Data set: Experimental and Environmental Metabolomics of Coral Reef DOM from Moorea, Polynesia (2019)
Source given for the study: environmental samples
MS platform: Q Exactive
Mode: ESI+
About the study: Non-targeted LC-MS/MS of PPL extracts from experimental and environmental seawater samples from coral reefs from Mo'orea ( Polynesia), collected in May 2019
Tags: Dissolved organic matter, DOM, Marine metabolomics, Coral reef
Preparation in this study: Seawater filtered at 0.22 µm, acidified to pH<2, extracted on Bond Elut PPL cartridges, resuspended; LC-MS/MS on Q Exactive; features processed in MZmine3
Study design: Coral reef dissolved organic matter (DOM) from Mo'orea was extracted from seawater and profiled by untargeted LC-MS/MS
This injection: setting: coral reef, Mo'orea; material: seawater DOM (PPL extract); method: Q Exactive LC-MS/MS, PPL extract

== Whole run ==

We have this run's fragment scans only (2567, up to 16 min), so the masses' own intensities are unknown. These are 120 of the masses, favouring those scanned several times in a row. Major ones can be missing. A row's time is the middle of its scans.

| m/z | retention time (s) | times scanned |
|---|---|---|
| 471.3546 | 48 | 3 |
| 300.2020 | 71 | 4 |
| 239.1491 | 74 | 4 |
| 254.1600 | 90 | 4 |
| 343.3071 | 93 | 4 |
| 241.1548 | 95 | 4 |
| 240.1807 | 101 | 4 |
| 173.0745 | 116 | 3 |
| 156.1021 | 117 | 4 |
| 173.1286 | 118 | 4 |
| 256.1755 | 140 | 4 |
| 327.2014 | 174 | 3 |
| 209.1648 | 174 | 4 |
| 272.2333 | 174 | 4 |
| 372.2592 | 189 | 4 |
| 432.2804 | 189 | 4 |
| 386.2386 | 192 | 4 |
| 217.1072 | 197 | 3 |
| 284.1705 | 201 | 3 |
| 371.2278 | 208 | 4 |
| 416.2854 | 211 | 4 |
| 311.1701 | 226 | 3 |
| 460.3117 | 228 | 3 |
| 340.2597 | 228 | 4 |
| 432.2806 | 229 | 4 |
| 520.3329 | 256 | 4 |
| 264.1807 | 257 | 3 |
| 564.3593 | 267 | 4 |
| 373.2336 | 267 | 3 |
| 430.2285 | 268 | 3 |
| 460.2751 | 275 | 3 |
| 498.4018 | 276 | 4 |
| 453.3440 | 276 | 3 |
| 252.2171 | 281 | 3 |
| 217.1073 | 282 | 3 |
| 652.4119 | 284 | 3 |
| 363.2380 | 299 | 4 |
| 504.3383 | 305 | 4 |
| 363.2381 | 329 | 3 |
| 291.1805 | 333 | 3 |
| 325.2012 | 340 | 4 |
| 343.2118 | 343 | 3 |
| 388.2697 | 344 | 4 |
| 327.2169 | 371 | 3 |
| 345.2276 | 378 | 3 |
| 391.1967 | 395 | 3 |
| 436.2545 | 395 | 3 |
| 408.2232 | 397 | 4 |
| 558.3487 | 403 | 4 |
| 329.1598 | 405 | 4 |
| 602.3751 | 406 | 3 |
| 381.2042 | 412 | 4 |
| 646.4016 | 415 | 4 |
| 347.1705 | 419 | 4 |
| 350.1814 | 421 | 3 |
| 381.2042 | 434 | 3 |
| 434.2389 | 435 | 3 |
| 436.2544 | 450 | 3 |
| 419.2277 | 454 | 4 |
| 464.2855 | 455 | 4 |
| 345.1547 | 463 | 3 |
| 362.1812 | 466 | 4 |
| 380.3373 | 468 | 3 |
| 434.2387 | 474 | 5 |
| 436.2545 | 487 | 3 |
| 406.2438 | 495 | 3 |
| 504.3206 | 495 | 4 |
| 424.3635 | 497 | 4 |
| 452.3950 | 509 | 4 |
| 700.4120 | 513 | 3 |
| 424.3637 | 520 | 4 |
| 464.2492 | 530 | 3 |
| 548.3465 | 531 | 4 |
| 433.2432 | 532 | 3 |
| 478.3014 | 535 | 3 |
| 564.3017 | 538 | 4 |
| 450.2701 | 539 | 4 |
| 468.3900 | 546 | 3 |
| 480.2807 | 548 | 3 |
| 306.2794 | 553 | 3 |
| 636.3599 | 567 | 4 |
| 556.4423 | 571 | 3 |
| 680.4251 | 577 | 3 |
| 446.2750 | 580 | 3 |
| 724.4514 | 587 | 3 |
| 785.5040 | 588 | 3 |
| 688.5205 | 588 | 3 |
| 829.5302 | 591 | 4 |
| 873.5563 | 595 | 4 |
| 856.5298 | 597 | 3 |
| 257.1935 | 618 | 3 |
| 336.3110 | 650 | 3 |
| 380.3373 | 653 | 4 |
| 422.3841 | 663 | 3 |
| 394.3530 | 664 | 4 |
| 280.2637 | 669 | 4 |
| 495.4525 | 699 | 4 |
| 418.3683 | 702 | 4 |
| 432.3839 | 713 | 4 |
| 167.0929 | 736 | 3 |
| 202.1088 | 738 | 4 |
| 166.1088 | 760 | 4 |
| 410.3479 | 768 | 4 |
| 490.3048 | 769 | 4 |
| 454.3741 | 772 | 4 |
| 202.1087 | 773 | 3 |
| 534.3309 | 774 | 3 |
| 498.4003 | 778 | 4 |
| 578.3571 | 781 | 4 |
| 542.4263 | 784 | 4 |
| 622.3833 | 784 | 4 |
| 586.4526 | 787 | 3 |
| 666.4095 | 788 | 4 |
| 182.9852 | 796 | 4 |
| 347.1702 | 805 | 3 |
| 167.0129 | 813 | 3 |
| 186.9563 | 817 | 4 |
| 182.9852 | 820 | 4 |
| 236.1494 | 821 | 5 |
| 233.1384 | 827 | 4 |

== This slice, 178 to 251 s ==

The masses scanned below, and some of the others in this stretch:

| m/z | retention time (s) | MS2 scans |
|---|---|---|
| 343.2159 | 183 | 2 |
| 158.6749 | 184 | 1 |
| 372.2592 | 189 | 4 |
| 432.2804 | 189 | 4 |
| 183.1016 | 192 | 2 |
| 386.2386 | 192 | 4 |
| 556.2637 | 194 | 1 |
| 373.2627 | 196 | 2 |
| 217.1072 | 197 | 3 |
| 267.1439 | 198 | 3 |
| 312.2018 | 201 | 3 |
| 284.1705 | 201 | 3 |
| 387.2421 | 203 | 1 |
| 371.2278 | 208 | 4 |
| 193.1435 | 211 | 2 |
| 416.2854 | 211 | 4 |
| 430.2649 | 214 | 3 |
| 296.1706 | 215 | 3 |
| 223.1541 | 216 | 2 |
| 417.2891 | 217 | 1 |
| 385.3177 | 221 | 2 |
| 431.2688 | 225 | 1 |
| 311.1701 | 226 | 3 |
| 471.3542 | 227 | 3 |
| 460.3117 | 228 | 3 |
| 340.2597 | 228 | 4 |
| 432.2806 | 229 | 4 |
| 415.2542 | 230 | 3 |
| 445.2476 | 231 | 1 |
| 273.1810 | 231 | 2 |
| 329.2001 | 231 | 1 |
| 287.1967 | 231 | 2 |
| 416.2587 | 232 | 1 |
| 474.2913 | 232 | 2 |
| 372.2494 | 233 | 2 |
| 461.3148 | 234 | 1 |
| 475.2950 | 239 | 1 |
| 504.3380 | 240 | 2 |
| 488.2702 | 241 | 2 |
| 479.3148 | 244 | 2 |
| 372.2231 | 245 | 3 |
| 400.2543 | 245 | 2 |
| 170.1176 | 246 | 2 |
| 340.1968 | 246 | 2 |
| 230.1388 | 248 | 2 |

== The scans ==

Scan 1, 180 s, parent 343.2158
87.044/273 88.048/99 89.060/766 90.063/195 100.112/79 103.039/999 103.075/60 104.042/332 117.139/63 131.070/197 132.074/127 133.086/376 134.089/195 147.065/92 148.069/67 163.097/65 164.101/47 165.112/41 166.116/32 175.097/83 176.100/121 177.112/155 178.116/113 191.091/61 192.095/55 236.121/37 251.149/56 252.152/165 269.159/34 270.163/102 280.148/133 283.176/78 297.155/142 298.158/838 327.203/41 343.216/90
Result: C14H32NO8+; most likely C14H28O8 as [M+NH4]+. No structure assigned. The selected precursor is its M+1 isotope peak. Estimated probability 0.86.

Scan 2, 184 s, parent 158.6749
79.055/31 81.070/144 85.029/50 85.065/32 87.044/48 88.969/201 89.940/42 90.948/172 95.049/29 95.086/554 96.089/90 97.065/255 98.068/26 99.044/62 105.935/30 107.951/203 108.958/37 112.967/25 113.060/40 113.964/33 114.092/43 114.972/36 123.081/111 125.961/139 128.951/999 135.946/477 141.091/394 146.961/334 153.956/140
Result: Likely inorganic or metal-containing ion. Estimated probability 0.80.

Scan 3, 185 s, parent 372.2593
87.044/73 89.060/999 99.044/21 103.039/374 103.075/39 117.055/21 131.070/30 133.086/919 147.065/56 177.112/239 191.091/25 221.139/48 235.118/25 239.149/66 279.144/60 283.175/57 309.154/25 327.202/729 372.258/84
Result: C16H38NO8+; most likely C16H34O8 as [M+NH4]+. No structure assigned. Estimated probability 0.85. Class: Organooxygen compounds.
Annotated peaks:
87.044 = C4H7O2+
89.060 = C4H9O2+
103.039 = C4H7O3+
147.065 = C6H11O4+
177.112 = C8H17O4+
239.149 = C10H23O6+
283.175 = C12H27O7+ (loss of C4H11NO)
327.202 = C14H31O8+ (loss of C2H7N)
372.258 = C16H38NO8+ (precursor)

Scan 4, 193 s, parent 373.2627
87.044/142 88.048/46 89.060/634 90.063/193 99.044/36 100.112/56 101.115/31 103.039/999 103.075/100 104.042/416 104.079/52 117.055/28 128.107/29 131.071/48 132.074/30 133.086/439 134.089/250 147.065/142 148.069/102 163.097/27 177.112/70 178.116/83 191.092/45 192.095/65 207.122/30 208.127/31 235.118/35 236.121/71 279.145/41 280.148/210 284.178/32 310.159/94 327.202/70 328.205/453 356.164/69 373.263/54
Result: Mass differences fit C2H7N to 328.205. By mass alone: 147.065 C6H11O4+, 103.075 C5H11O2+, 103.039 C4H7O3+, 100.112 C6H14N+, 89.060 C4H9O2+, 87.044 C4H7O2+.

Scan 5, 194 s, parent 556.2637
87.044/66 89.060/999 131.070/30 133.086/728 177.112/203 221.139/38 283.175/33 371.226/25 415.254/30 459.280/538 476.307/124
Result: [M+NH4]+ of C20H42O14S; best candidate, uncertain: O=S(=O)(O)OCCOCCOCCOCCOCCOCCOCCOCCOCCOCCO. Estimated probability 0.65. Class: Organic sulfuric acids and derivatives.
Annotated peaks:
87.044 = C4H7O2+
89.060 = C4H9O2+
177.112 = C8H17O4+
459.280 = C20H43O11+ (loss of H3NO3S)
Possible structures for C20H42O14S [M+NH4]+ (probability):
O=S(=O)(O)OCCOCCOCCOCCOCCOCCOCCOCCOCCOCCO (0.65)
none of these (0.35)

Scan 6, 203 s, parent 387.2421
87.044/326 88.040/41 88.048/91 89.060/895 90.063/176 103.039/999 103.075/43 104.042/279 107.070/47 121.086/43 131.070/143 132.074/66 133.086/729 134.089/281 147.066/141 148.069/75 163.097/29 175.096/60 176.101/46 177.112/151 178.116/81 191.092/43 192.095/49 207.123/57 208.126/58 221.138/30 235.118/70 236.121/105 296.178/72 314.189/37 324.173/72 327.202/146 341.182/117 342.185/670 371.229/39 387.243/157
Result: C16H36NO9+; most likely C16H32O9 as [M+NH4]+. No structure assigned. The selected precursor is its M+1 isotope peak. Estimated probability 0.86.

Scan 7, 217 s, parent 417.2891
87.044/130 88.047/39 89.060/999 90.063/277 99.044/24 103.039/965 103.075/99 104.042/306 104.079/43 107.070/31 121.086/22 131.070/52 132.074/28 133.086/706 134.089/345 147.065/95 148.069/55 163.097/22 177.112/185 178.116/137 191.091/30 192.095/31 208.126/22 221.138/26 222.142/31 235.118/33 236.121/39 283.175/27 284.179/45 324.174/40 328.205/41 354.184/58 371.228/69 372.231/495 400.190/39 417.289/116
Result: C18H42NO9+; most likely C18H38O9 as [M+NH4]+. No structure assigned. The selected precursor is its M+1 isotope peak. Estimated probability 0.90.

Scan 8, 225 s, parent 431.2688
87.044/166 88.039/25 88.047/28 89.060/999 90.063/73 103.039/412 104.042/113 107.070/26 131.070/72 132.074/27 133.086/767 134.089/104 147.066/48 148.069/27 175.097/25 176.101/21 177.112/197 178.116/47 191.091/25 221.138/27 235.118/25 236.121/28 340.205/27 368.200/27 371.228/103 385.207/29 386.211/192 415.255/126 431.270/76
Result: Mass differences fit C2H7N to 386.211. By mass alone: 131.070 C6H11O3+, 103.039 C4H7O3+, 89.060 C4H9O2+, 87.044 C4H7O2+. Ranked ion formulas (unconfirmed): C20H39N4O4S+, score 0.43.

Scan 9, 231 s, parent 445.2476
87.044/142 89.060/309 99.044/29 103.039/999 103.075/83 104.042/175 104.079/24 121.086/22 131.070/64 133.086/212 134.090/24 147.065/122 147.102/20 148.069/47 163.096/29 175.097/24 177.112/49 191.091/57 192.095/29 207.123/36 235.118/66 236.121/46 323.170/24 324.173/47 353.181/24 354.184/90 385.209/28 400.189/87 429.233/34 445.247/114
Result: By mass alone: 147.065 C6H11O4+, 131.070 C6H11O3+, 103.075 C5H11O2+, 103.039 C4H7O3+, 89.060 C4H9O2+, 87.044 C4H7O2+.

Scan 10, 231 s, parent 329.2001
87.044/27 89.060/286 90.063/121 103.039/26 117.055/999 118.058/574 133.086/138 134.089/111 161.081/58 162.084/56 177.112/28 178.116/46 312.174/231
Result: Tentatively COC(=O)COCCOCCOCCOCCOCCO or a related isomer (C13H26O8, [M+NH4]+). The selected precursor is its M+1 isotope peak. Estimated probability 0.51.

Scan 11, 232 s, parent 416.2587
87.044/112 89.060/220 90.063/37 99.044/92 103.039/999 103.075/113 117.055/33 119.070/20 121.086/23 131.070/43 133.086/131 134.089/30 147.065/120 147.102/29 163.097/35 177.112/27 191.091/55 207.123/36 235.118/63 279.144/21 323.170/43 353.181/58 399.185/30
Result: By mass alone: 147.065 C6H11O4+, 103.075 C5H11O2+, 103.039 C4H7O3+, 99.044 C5H7O2+, 89.060 C4H9O2+, 87.044 C4H7O2+.

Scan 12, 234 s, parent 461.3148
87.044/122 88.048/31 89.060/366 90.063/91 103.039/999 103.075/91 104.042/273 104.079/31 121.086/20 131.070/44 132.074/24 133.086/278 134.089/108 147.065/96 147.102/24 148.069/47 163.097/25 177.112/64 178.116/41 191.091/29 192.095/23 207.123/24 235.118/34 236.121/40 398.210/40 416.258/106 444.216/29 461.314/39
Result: C20H46NO10+; most likely C20H42O10 as [M+NH4]+. No structure assigned. Estimated probability 0.70. Class: Organooxygen compounds. The selected precursor is its M+1 isotope peak.

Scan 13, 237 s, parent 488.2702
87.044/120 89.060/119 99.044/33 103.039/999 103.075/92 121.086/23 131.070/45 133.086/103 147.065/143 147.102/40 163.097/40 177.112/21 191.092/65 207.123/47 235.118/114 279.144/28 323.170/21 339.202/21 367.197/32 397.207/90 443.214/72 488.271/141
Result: C20H42NO12+; most likely C20H38O12 as [M+NH4]+. No structure assigned. Estimated probability 0.90. Class: Carboxylic acids and derivatives.
Annotated peaks:
87.044 = C4H7O2+
89.060 = C4H9O2+
103.039 = C4H7O3+
103.075 = C5H11O2+
131.070 = C6H11O3+
147.065 = C6H11O4+
147.102 = C7H15O3+
191.092 = C8H15O5+
207.123 = C9H19O5+
235.118 = C10H19O6+
397.207 = C17H33O10+ (loss of C3H9NO2)
443.214 = C18H35O12+ (loss of C2H7N)
488.271 = C20H42NO12+ (precursor)
Possible structures for C20H38O12 [M+NH4]+ (probability):
CCOC(=O)COCCOCCOCCOCCOCCOCCOCCOCC(=O)O (in silico) (0.15)
COC(=O)CCOCCOCCOCCOCCOCCOCCOCCOCC(=O)O (0.13)
COC(=O)COCCOCCOCCOCCOCCOCCOCCOCC(=O)OC (0.04)
CC(=O)OCCOCCOCCOCCOCCOCCOCCOCCOCC(=O)O (0.03)
none of these (0.65)

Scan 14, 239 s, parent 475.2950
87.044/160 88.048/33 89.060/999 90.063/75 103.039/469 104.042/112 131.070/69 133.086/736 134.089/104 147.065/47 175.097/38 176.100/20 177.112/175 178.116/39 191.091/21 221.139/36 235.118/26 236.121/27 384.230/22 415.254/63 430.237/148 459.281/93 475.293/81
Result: C20H44NO11+; most likely C20H40O11 as [M+NH4]+. No structure assigned. The selected precursor is its M+1 isotope peak. Estimated probability 0.78.

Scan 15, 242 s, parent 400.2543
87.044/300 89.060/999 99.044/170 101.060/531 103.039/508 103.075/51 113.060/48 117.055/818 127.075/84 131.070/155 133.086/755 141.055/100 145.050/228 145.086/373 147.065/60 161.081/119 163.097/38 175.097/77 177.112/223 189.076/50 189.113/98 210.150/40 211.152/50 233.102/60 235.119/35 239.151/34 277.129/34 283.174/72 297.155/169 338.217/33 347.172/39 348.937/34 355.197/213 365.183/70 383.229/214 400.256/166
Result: C17H38NO9+; most likely C17H34O9 as [M+NH4]+. No structure assigned. Estimated probability 0.79.
Annotated peaks:
87.044 = C4H7O2+
89.060 = C4H9O2+
99.044 = C5H7O2+
101.060 = C5H9O2+
103.039 = C4H7O3+
103.075 = C5H11O2+
113.060 = C6H9O2+
117.055 = C5H9O3+
127.075 = C7H11O2+
131.070 = C6H11O3+
141.055 = C7H9O3+
145.050 = C6H9O4+
145.086 = C7H13O3+
147.065 = C6H11O4+
161.081 = C7H13O4+
175.097 = C8H15O4+
177.112 = C8H17O4+
189.076 = C8H13O5+
189.113 = C9H17O4+
210.150 = C12H20NO2+
283.174 = C12H27O7+
297.155 = C12H25O8+
355.197 = C15H31O9+ (loss of C2H7N)
383.229 = C17H35O9+ (loss of NH3)
400.256 = C17H38NO9+ (precursor)

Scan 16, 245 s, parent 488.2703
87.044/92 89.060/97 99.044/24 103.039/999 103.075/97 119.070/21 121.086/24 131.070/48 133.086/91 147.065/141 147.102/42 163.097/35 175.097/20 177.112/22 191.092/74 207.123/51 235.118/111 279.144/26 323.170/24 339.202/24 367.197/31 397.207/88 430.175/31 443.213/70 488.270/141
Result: C20H42NO12+; most likely C20H38O12 as [M+NH4]+. No structure assigned. Estimated probability 0.90. Class: Carboxylic acids and derivatives.
Annotated peaks:
87.044 = C4H7O2+
89.060 = C4H9O2+
103.039 = C4H7O3+
103.075 = C5H11O2+
131.070 = C6H11O3+
147.065 = C6H11O4+
147.102 = C7H15O3+
191.092 = C8H15O5+
207.123 = C9H19O5+
235.118 = C10H19O6+
397.207 = C17H33O10+ (loss of C3H9NO2)
443.213 = C18H35O12+ (loss of C2H7N)
488.270 = C20H42NO12+ (precursor)
Possible structures for C20H38O12 [M+NH4]+ (probability):
CCOC(=O)COCCOCCOCCOCCOCCOCCOCCOCC(=O)O (in silico) (0.15)
COC(=O)CCOCCOCCOCCOCCOCCOCCOCCOCC(=O)O (0.13)
COC(=O)COCCOCCOCCOCCOCCOCCOCCOCC(=O)OC (0.04)
CC(=O)OCCOCCOCCOCCOCCOCCOCCOCCOCC(=O)O (0.03)
none of these (0.65)

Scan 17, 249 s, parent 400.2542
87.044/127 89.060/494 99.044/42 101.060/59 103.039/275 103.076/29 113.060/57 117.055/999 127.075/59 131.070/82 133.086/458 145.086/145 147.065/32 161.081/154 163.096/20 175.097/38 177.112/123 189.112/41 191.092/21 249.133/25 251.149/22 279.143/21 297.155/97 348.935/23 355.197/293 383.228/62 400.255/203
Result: C17H38NO9+; most likely C17H34O9 as [M+NH4]+. No structure assigned. Estimated probability 0.84.
Annotated peaks:
87.044 = C4H7O2+
89.060 = C4H9O2+
99.044 = C5H7O2+
101.060 = C5H9O2+
103.039 = C4H7O3+
113.060 = C6H9O2+
117.055 = C5H9O3+
127.075 = C7H11O2+
131.070 = C6H11O3+
145.086 = C7H13O3+
161.081 = C7H13O4+
177.112 = C8H17O4+
189.112 = C9H17O4+
297.155 = C12H25O8+
355.197 = C15H31O9+ (loss of C2H7N)
383.228 = C17H35O9+ (loss of NH3)
400.255 = C17H38NO9+ (precursor)
Possible structures for C17H34O9 [M+NH4]+ (probability):
CCOCCOCCOCCOCCOCCOCCOCC(=O)OC (0.50)
CCOC(=O)CCOCCOCCOCCOCCOCCOCCO (0.14)
none of these (0.36)

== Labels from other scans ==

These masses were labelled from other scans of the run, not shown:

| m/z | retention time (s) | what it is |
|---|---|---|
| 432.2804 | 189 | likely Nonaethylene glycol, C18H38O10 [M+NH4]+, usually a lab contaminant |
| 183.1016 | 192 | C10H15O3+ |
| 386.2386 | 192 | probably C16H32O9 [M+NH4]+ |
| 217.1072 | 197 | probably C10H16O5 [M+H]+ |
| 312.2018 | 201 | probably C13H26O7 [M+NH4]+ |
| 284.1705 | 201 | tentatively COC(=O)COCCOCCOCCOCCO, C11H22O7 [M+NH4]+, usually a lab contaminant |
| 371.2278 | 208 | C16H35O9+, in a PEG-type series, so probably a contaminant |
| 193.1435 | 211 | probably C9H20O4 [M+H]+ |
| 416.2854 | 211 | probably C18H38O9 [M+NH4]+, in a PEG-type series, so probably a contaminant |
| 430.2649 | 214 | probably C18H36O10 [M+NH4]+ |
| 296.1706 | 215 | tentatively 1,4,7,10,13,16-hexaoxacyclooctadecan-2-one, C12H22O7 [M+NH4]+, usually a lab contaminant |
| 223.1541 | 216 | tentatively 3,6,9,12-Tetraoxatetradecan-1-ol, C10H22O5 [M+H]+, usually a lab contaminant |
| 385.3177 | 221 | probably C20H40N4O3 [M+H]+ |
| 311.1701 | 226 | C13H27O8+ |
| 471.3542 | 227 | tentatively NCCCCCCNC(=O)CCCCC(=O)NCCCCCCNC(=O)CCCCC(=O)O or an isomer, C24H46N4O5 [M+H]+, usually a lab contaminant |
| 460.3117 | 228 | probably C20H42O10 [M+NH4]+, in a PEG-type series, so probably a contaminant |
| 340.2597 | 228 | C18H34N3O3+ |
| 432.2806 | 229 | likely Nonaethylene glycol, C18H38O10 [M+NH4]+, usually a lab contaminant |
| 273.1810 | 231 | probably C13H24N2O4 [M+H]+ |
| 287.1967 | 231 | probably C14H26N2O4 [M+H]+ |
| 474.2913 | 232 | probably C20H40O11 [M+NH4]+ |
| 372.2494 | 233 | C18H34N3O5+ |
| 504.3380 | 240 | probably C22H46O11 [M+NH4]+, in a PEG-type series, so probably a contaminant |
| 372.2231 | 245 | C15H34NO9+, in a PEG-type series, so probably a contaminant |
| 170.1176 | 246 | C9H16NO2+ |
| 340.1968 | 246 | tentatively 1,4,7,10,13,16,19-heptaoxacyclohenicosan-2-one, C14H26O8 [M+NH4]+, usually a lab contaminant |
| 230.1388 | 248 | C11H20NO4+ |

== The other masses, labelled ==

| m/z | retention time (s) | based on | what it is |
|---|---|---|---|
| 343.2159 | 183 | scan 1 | perhaps an isotope peak of C14H32NO8+, in a PEG-type series, so probably a contaminant |
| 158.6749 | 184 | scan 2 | probably an inorganic or metal-containing ion |
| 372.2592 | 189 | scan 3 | probably C16H34O8 [M+NH4]+, in a PEG-type series, so probably a contaminant |
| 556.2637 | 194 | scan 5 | tentatively O=S(=O)(O)OCCOCCOCCOCCOCCOCCOCCOCCOCCOCCO, C20H42O14S [M+NH4]+, usually a lab contaminant |
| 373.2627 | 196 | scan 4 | no label |
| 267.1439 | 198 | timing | probably [M+H]+ of the molecule that gives 284.1705 (tentatively COC(=O)COCCOCCOCCOCCO), usually a lab contaminant |
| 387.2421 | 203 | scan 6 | perhaps an isotope peak of C16H36NO9+, in a PEG-type series, so probably a contaminant |
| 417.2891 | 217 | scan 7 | perhaps an isotope peak of C18H42NO9+ |
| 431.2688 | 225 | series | likely a PEG-type polymer or detergent, in a series 44.026 Da apart in neutral mass |
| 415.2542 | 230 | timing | probably [M+H]+ of the molecule that gives 432.2806 (likely Nonaethylene glycol), usually a lab contaminant |
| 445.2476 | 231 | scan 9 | no label |
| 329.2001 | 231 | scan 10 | perhaps an isotope peak of C13H30NO8+ |
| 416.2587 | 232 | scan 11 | no label |
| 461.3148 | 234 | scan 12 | perhaps an isotope peak of C20H46NO10+ |
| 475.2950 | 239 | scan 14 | perhaps an isotope peak of C20H44NO11+, in a PEG-type series, so probably a contaminant |
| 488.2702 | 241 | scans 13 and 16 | probably C20H38O12 [M+NH4]+ |
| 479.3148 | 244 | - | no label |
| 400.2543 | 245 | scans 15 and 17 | probably C17H34O9 [M+NH4]+ |

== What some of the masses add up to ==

- At 201 s, 2 masses probably come from one molecule, tentatively COC(=O)COCCOCCOCCOCCO (C11H22O7), usually a lab contaminant: 284.1705 [M+NH4]+ and 267.1439 [M+H]+.
- At 229 s, 2 masses probably come from one molecule, likely Nonaethylene glycol (C18H38O10), usually a lab contaminant: 432.2806 [M+NH4]+ and 415.2542 [M+H]+.